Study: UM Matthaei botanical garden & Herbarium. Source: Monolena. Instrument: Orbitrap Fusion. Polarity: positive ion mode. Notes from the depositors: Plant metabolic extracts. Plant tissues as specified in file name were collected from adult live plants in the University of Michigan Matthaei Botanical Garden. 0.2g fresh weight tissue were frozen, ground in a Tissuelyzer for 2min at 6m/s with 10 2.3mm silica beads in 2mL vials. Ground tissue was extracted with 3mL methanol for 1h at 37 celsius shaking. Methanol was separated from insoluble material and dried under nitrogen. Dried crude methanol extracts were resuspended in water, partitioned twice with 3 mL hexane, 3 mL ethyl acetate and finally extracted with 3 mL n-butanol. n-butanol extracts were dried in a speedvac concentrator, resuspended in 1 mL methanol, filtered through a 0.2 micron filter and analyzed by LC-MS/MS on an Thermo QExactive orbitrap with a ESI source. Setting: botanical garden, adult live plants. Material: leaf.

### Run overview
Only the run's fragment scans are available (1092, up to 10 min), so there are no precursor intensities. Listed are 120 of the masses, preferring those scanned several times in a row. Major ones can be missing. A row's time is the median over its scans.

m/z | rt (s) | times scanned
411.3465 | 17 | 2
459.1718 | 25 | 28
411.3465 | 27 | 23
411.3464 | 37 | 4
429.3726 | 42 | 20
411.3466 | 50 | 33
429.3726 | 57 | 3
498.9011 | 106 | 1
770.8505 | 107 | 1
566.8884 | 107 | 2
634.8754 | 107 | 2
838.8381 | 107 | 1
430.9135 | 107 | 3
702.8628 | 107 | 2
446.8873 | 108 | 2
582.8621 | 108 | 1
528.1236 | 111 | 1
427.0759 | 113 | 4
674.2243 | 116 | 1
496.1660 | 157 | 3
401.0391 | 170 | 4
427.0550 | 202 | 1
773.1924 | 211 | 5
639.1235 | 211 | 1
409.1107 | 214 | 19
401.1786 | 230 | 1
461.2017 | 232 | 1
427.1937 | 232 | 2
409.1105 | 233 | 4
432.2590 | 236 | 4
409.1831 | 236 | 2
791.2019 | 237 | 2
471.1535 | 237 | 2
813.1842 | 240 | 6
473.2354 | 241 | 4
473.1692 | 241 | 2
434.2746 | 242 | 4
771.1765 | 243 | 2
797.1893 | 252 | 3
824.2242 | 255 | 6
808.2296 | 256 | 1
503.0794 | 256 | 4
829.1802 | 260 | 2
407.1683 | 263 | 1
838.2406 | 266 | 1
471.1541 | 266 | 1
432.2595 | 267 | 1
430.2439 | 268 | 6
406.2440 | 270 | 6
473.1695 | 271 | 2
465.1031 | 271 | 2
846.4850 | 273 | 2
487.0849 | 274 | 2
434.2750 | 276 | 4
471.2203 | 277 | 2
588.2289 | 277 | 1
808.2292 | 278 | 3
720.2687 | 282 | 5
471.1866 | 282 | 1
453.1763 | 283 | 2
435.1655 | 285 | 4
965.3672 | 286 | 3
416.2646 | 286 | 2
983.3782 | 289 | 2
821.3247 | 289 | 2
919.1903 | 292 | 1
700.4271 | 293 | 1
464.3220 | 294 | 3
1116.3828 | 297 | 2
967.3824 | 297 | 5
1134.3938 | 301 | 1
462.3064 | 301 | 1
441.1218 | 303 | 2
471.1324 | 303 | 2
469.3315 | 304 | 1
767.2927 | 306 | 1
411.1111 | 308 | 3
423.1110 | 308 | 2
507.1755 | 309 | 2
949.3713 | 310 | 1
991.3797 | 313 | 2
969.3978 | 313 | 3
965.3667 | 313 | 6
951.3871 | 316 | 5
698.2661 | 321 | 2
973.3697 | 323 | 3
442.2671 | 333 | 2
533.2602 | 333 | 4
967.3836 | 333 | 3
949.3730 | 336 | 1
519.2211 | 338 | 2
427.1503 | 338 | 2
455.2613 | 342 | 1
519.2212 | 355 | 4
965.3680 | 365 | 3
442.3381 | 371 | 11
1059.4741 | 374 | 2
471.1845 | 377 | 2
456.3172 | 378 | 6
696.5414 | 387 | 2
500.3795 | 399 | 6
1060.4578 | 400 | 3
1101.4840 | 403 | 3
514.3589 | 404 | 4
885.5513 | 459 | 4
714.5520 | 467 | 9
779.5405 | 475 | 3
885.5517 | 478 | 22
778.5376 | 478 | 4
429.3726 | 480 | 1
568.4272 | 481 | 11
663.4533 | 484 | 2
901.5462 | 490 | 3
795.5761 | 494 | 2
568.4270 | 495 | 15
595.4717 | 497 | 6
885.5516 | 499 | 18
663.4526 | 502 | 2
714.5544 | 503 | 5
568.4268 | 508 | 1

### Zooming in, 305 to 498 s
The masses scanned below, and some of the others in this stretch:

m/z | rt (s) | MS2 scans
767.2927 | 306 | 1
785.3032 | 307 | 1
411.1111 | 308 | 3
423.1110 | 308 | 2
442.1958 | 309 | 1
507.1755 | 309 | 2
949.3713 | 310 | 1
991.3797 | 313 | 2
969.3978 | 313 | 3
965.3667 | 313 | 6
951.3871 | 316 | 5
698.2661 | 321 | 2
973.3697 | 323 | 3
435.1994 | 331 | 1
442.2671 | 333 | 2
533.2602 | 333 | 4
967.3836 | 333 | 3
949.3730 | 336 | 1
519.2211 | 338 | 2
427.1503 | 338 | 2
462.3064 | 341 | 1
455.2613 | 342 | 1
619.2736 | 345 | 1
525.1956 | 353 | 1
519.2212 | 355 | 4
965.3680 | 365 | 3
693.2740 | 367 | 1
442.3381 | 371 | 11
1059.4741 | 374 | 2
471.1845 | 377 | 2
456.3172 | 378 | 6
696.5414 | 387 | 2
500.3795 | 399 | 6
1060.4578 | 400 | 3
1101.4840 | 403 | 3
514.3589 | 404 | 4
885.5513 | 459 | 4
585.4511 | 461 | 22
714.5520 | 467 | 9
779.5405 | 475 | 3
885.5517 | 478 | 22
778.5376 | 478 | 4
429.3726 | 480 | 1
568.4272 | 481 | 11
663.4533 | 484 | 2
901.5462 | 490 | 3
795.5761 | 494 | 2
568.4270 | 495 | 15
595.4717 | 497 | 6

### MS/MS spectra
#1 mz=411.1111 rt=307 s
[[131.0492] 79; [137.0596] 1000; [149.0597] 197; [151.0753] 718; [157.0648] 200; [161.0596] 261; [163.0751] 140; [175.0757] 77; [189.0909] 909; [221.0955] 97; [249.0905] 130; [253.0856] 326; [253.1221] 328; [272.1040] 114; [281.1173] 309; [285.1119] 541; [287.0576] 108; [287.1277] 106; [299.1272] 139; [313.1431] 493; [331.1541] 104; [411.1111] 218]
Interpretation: Ion C19H23O8S+, likely [M+H]+ of C19H22O8S; structure open.
Peaks:
  411.1111: C19H23O8S+ (precursor)
  331.1541: C19H23O5+
  313.1431: C19H21O4+
  299.1272: C18H19O4+
  287.1277: C17H19O4+
  287.0576: C12H15O6S+
  285.1119: C17H17O4+
  281.1173: C18H17O3+
  272.1040: C16H16O4+•
  253.1221: C17H17O2+
  253.0856: C16H13O3+
  249.0905: C17H13O2+
  221.0955: C16H13O+
  189.0909: C12H13O2+
  175.0757: C11H11O2+
  163.0751: C10H11O2+
  161.0596: C10H9O2+
  157.0648: C11H9O+
  151.0753: C9H11O2+
  149.0597: C9H9O2+
  137.0596: C8H9O2+
  131.0492: C9H7O+

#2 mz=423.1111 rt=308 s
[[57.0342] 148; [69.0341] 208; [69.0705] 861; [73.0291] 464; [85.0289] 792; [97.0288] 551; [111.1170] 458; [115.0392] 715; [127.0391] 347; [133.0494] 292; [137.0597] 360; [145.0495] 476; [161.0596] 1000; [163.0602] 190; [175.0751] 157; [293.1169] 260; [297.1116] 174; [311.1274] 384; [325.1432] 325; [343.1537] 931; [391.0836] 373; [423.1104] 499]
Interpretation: Ion C20H23O8S+, likely [M+H]+ of C20H22O8S; structure open. This scan alone may not settle the call.
Peaks:
  423.1104: C20H23O8S+ (precursor)
  391.0836: C19H19O7S+
  343.1537: C20H23O5+
  325.1432: C20H21O4+
  311.1274: C19H19O4+
  297.1116: C18H17O4+
  293.1169: C19H17O3+
  175.0751: C11H11O2+
  163.0602: C6H11O5+
  161.0596: C10H9O2+
  145.0495: C6H9O4+
  137.0597: C8H9O2+
  133.0494: C5H9O4+
  127.0391: C6H7O3+
  115.0392: C5H7O3+
  111.1170: C8H15+
  97.0288: C5H5O2+
  85.0289: C4H5O2+
  73.0291: C3H5O2+
  69.0705: C5H9+
  69.0341: C4H5O+
  57.0342: C3H5O+

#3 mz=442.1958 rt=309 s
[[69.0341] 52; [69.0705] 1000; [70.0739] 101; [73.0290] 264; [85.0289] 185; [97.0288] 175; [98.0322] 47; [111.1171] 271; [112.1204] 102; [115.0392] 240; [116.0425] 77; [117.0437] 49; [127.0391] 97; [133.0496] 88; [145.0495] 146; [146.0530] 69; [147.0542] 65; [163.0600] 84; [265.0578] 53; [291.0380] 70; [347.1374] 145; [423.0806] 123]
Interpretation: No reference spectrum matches. No confident formula. Fragments with one fitting formula: 127.0391 C6H7O3+, 115.0392 C5H7O3+, 111.1171 C8H15+, 97.0288 C5H5O2+, 85.0289 C4H5O2+, 73.0290 C3H5O2+, 69.0705 C5H9+, 69.0341 C4H5O+.

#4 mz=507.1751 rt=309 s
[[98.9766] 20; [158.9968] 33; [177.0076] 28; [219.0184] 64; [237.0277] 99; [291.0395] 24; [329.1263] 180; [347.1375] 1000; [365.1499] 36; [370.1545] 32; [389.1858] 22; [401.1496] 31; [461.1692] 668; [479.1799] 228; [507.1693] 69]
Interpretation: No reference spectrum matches. Tentative formulas, best first: C19H31N4O10S+, score 0.31. Precursor loses CO to 479.1799, CH2O2 to 461.1692.

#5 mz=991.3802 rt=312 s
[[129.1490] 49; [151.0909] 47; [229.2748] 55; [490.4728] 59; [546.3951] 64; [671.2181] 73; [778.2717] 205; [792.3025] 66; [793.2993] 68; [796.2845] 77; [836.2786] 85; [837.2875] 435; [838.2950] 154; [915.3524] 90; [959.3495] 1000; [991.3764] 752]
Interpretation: Ion C47H60N4NaO18+, likely [M+Na]+ of C47H60N4O18; structure open. Likely class: Tetrapyrroles and derivatives. Another ion of the same compound would help confirm this.
Peaks:
  991.3764: C47H60N4NaO18+ (precursor)
  959.3495: C46H56N4NaO17+
  546.3951: C36H52NO3+

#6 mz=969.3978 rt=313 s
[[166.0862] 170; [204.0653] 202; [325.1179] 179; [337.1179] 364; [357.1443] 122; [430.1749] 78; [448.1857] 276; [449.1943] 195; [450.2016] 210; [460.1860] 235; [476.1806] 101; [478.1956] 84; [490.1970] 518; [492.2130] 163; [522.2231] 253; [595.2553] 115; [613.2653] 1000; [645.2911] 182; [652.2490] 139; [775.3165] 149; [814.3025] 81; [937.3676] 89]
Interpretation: Appears at about the same time as scan 5, and together they fit one molecule, C47H60N4O18, as [M+Na]+ there and [M+H]+ here. So this ion is probably C47H61N4O18+.
Peaks:
  937.3676: C46H57N4O17+
  814.3025: C39H48N3O16+
  652.2490: C33H38N3O11+
  492.2130: C27H30N3O6+
  490.1970: C27H28N3O6+
  476.1806: C26H26N3O6+
  460.1860: C26H26N3O5+
  450.2016: C25H28N3O5+
  448.1857: C25H26N3O5+
  430.1749: C25H24N3O4+
  357.1443: C19H21N2O5+
  337.1179: C19H17N2O4+
  325.1179: C18H17N2O4+
  204.0653: C11H10NO3+
  166.0862: C9H12NO2+

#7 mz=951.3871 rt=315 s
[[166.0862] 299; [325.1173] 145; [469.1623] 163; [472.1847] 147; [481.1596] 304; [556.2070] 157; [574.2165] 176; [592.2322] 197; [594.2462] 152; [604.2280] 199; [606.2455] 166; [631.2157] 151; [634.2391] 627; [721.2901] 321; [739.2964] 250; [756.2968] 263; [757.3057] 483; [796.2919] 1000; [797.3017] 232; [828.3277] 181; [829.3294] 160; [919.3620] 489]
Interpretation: Ion formula C47H59N4O17+; adduct and structure open. Another ion of the same compound would help confirm this.
Peaks:
  919.3620: C46H55N4O16+
  828.3277: C41H52N2O16+•
  797.3017: C41H49O16+
  796.2919: C39H46N3O15+
  756.2968: C37H46N3O14+
  634.2391: C33H36N3O10+
  606.2455: C32H36N3O9+
  604.2280: C32H34N3O9+
  556.2070: C31H30N3O7+
  325.1173: C18H17N2O4+
  166.0862: C9H12NO2+

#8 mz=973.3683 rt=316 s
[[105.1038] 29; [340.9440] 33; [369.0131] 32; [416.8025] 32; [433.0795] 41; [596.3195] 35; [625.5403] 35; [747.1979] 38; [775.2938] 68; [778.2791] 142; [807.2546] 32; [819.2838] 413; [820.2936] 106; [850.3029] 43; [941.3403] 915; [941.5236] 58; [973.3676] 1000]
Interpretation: Tentative composition C44H62NO23+. What was isolated is the M+1 isotope of that ion.

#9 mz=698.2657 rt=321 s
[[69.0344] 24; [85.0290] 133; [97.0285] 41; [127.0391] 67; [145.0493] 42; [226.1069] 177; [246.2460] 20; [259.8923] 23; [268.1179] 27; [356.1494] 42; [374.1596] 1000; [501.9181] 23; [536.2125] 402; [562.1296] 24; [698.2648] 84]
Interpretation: Ion C32H44NO16+, likely [M+H]+ of C32H43NO16; structure open.
Peaks:
  698.2648: C32H44NO16+ (precursor)
  536.2125: C26H34NO11+
  374.1596: C20H24NO6+
  356.1494: C20H22NO5+
  226.1069: C11H16NO4+
  145.0493: C6H9O4+
  127.0391: C6H7O3+
  97.0285: C5H5O2+
  85.0290: C4H5O2+

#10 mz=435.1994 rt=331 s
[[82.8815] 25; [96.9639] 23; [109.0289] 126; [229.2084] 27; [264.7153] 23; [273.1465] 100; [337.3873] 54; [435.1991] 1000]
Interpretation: Tentative composition C21H32NaO8+.
Peaks:
  435.1991: C21H32NaO8+ (precursor)
  273.1465: C15H22NaO3+
  109.0289: C6H5O2+

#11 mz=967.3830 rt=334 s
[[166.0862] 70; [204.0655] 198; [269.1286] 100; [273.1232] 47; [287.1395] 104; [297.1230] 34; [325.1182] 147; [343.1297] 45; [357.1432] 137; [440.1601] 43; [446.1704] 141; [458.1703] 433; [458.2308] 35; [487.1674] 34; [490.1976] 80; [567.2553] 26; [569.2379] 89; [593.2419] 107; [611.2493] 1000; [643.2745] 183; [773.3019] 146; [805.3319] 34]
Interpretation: Ion C47H59N4O18+, likely [M+H]+ of C47H58N4O18; structure open. Likely class: Tetrapyrroles and derivatives.
Peaks:
  490.1976: C27H28N3O6+
  458.1703: C26H24N3O5+
  446.1704: C25H24N3O5+
  357.1432: C19H21N2O5+
  343.1297: C18H19N2O5+
  325.1182: C18H17N2O4+
  287.1395: C16H19N2O3+
  273.1232: C15H17N2O3+
  269.1286: C16H17N2O2+
  204.0655: C11H10NO3+
  166.0862: C9H12NO2+
Structure candidates for C47H58N4O18 [M+H]+, most likely first:
  C=CC1=C(C)C(=Cc2[nH]c(C3c4[nH]c(Cc5[nH]c(C=O)c(C)c5CCOC5OC(CO)C(O)C(O)C5O)c(C)c4C(=O)C3C(=O)OC)c(CCC(=O)OC3OC(CO)C(O)C(O)C3O)c2C)NC1=O (in silico): 0.16
  not listed: 0.84

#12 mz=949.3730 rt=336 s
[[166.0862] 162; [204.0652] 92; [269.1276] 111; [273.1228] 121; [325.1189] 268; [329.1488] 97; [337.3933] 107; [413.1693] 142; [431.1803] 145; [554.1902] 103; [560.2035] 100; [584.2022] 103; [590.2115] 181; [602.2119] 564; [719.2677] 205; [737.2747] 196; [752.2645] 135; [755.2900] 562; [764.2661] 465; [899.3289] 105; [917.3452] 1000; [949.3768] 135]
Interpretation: Tentative composition C47H57N4O17+. Another ion of the same compound would help confirm this.
Peaks:
  949.3768: C47H57N4O17+ (precursor)
  917.3452: C46H53N4O16+
  764.2661: C38H42N3O14+
  752.2645: C37H42N3O14+
  602.2119: C32H32N3O9+
  584.2022: C32H30N3O8+
  560.2035: C30H30N3O8+
  413.1693: C22H25N2O6+
  329.1488: C18H21N2O4+
  325.1189: C18H17N2O4+
  273.1228: C15H17N2O3+
  269.1276: C16H17N2O2+
  204.0652: C11H10NO3+
  166.0862: C9H12NO2+

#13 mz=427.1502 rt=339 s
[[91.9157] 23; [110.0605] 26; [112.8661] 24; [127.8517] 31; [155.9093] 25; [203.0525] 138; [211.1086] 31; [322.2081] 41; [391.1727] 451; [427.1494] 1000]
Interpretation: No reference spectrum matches. No confident formula. Precursor loses HCl to 391.1727. Fragments with one fitting formula: 110.0605 C6H8NO+.

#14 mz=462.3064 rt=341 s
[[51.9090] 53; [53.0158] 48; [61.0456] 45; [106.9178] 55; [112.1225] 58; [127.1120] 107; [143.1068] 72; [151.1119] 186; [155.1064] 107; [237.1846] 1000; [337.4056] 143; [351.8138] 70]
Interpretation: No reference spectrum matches. Tentative formulas, best first: C23H44NO8+, score 0.50. Fragments with one fitting formula: 151.1119 C10H15O+, 143.1068 C8H15O2+, 127.1120 C8H15O+.

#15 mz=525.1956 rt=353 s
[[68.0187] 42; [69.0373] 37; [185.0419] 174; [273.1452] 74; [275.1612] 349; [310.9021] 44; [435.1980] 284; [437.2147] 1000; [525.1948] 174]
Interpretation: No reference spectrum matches. Tentative formulas, best first: C23H34NaO12+, score 0.11.

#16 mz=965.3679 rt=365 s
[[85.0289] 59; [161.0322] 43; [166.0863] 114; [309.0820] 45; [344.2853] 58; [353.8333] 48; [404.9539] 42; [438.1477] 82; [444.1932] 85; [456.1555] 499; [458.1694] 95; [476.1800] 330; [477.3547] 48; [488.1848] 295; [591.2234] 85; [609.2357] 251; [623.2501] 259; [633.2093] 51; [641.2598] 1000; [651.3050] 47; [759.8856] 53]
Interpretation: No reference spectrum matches. No confident formula. Precursor loses C12H20O10 to 641.2598. Fragments with one fitting formula: 85.0289 C4H5O2+.

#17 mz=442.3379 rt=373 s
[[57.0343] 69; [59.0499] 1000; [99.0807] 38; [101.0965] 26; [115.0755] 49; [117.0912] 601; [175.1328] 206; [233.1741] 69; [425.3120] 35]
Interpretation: [M+NH4]+ of C21H44O8, probably PPG (7), CC(O)COC(C)COC(C)COC(C)COC(C)COC(C)COC(C)CO. Likely class: Organooxygen compounds.
Peaks:
  233.1741: C12H25O4+
  175.1328: C9H19O3+
  117.0912: C6H13O2+
  115.0755: C6H11O2+
  59.0499: C3H7O+
  57.0343: C3H5O+
Structure candidates for C21H44O8 [M+NH4]+, most likely first:
  PPG (7), CC(O)COC(C)COC(C)COC(C)COC(C)COC(C)COC(C)CO: 0.86
  CC(O)COCC(C)OCC(C)OCC(C)OCC(C)OCC(C)OCC(C)O: 0.03
  not listed: 0.11

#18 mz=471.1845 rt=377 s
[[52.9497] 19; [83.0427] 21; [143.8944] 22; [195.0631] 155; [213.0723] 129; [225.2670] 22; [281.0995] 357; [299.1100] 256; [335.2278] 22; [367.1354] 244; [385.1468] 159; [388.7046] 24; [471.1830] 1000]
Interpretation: [M+Na]+ of C20H32O11, probably CC(O)CC(=O)OC(C)CC(=O)OC(C)CC(=O)OC(C)CC(=O)OC(C)CC(=O)O. Likely class: Carboxylic acids and derivatives.
Peaks:
  471.1830: C20H32NaO11+ (precursor)
  385.1468: C16H26NaO9+
  367.1354: C16H24NaO8+
  299.1100: C12H20NaO7+
  281.0995: C12H18NaO6+
  195.0631: C8H12NaO4+
Structure candidates for C20H32O11 [M+Na]+, most likely first:
  CC(O)CC(=O)OC(C)CC(=O)OC(C)CC(=O)OC(C)CC(=O)OC(C)CC(=O)O: 0.78
  not listed: 0.22

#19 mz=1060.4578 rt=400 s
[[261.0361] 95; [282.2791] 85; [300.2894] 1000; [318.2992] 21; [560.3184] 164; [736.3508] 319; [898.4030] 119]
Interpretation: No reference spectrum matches. No confident formula. Precursor loses C6H10O5 to 898.4030, C12H20O10 to 736.3508.

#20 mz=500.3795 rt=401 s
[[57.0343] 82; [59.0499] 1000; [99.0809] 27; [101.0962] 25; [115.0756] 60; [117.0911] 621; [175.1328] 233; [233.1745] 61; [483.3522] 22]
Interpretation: [M+NH4]+ of C24H50O9, probably PPG (8), CC(O)COC(C)COC(C)COC(C)COC(C)COC(C)COC(C)COC(C)CO. Likely class: Organooxygen compounds.
Peaks:
  233.1745: C12H25O4+
  175.1328: C9H19O3+
  117.0911: C6H13O2+
  115.0756: C6H11O2+
  59.0499: C3H7O+
  57.0343: C3H5O+
Structure candidates for C24H50O9 [M+NH4]+, most likely first:
  PPG (8), CC(O)COC(C)COC(C)COC(C)COC(C)COC(C)COC(C)COC(C)CO: 0.72
  CC(O)COC(C)COC(C)COC(C)COCC(C)OCC(C)OCC(C)OCC(C)O: 0.06
  not listed: 0.22

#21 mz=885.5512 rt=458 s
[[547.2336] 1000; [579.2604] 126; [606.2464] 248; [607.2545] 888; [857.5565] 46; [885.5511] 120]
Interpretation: [M+H]+ of C55H72N4O6; a weak lead is Pheophytin-b, C=Cc1c(C)c2cc3nc(c4c5[nH]c(cc6nc(cc1[nH]2)C(C=O)=C6CC)c(C)c5C(=O)C4C(=O)OC)C(CCC(=O)OCC=C(C)CCCC(C)CCCC(C)CCCC(C)C)C3C or something close to it. Likely class: Tetrapyrroles and derivatives.
Peaks:
  885.5511: C55H73N4O6+ (precursor)
  857.5565: C54H73N4O5+
  607.2545: C35H35N4O6+
  606.2464: C35H34N4O6+•
  579.2604: C34H35N4O5+
  547.2336: C33H31N4O4+

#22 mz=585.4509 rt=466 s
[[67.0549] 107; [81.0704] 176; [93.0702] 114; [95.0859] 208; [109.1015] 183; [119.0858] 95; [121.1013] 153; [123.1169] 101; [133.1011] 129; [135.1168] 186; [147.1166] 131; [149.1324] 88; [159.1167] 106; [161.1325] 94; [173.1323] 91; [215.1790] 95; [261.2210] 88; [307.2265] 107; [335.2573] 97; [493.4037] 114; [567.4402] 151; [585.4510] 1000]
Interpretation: Tentative composition C37H61O5+.
Peaks:
  585.4510: C37H61O5+ (precursor)
  567.4402: C37H59O4+
  493.4037: C34H53O2+
  335.2573: C21H35O3+
  307.2265: C19H31O3+
  261.2210: C18H29O+
  215.1790: C16H23+
  173.1323: C13H17+
  161.1325: C12H17+
  159.1167: C12H15+
  149.1324: C11H17+
  147.1166: C11H15+
  135.1168: C10H15+
  133.1011: C10H13+
  123.1169: C9H15+
  121.1013: C9H13+
  119.0858: C9H11+
  109.1015: C8H13+
  95.0859: C7H11+
  93.0702: C7H9+
  81.0704: C6H9+
  67.0549: C5H7+

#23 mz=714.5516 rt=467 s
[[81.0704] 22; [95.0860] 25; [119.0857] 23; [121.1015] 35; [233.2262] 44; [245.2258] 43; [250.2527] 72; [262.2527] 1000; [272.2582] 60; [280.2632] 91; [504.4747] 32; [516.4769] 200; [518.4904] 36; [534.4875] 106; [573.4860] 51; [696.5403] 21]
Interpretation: Tentatively the lipid HexCer 34:2;O3 (C40H75NO9, [M+H]+).
Peaks:
  573.4860: C37H65O4+
  534.4875: C34H64NO3+
  516.4769: C34H62NO2+
  280.2632: C18H34NO+
  272.2582: C16H34NO2+
  262.2527: C18H32N+
  250.2527: C17H32N+
  245.2258: C18H29+
  233.2262: C17H29+

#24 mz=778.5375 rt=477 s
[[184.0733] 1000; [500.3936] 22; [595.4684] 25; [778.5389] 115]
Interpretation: [M+H]+ of PC 36:6, C44H76NO8P (rule-based lipid annotation). Sum composition; the individual chains are not resolved.
Peaks:
  778.5389: C44H77NO8P+ (precursor)
  184.0733: C5H15NO4P+

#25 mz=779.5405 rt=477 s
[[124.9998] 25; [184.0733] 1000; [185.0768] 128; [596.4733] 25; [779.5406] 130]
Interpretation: Probably PC 36:6, C44H76NO8P, as [M+H]+. What was isolated is the M+1 isotope of that ion.

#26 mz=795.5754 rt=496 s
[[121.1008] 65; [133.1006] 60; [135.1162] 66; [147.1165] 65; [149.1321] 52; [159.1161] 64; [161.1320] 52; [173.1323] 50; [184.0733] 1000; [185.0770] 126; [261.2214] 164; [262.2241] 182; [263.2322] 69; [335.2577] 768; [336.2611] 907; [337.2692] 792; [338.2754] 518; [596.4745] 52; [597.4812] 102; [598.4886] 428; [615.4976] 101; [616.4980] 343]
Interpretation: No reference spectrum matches. No confident formula. Fragments with one fitting formula: 161.1320 C12H17+, 149.1321 C11H17+, 147.1165 C11H15+, 135.1162 C10H15+, 133.1006 C10H13+, 121.1008 C9H13+.

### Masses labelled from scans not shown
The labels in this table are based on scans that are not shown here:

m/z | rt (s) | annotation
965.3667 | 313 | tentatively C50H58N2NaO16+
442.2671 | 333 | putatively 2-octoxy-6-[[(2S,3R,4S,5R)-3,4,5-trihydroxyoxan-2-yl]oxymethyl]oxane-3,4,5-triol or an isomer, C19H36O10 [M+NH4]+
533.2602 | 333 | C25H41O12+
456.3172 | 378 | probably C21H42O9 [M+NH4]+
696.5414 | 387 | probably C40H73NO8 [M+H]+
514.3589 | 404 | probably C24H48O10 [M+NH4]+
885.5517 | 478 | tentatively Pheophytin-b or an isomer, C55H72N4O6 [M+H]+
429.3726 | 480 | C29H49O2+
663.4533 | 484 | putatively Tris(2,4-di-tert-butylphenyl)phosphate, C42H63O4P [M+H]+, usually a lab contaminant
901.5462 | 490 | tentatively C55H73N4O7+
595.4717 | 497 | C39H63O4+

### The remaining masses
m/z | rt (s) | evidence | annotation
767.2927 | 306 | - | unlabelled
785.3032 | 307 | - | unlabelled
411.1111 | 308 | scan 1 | probably C19H22O8S [M+H]+
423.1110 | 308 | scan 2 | probably C20H22O8S [M+H]+
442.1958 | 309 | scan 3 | unlabelled
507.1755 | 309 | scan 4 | unlabelled
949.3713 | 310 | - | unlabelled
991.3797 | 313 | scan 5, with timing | probably [M+Na]+ of the molecule that gives 969.3978 (C47H60N4O18)
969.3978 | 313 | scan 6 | probably C47H60N4O18 [M+H]+
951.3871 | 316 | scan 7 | probably C47H59N4O17+
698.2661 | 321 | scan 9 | probably C32H43NO16 [M+H]+
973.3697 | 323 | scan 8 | perhaps an isotope peak of C44H62NO23+
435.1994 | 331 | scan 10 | tentatively C21H32NaO8+
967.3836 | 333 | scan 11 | probably C47H58N4O18 [M+H]+
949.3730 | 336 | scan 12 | tentatively C47H57N4O17+
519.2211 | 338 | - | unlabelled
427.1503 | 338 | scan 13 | unlabelled
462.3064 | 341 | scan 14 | unlabelled
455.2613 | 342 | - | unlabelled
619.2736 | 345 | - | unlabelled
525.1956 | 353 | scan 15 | unlabelled
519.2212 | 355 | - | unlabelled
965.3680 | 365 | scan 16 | unlabelled
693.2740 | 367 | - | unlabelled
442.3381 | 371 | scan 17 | likely PPG (7), C21H44O8 [M+NH4]+, usually a lab contaminant
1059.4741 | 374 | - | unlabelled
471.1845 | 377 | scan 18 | likely CC(O)CC(=O)OC(C)CC(=O)OC(C)CC(=O)OC(C)CC(=O)OC(C)CC(=O)O, C20H32O11 [M+Na]+
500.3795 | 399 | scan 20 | likely PPG (8), C24H50O9 [M+NH4]+, usually a lab contaminant
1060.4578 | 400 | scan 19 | unlabelled
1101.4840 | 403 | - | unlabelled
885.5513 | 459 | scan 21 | tentatively Pheophytin-b or an isomer, C55H72N4O6 [M+H]+
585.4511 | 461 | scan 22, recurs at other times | tentatively C37H61O5+ (perhaps background, or a peak's tail)
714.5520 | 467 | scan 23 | tentatively HexCer 34:2;O3, C40H75NO9 [M+H]+
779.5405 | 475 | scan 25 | perhaps an isotope peak of C44H77NO8P+
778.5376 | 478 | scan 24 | PC 36:6, C44H76NO8P [M+H]+
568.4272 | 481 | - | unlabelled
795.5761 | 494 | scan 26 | unlabelled
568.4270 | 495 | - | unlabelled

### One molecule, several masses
- At 313 s, 2 masses probably come from one molecule, C47H60N4O18: 969.3978 [M+H]+ and 991.3797 [M+Na]+.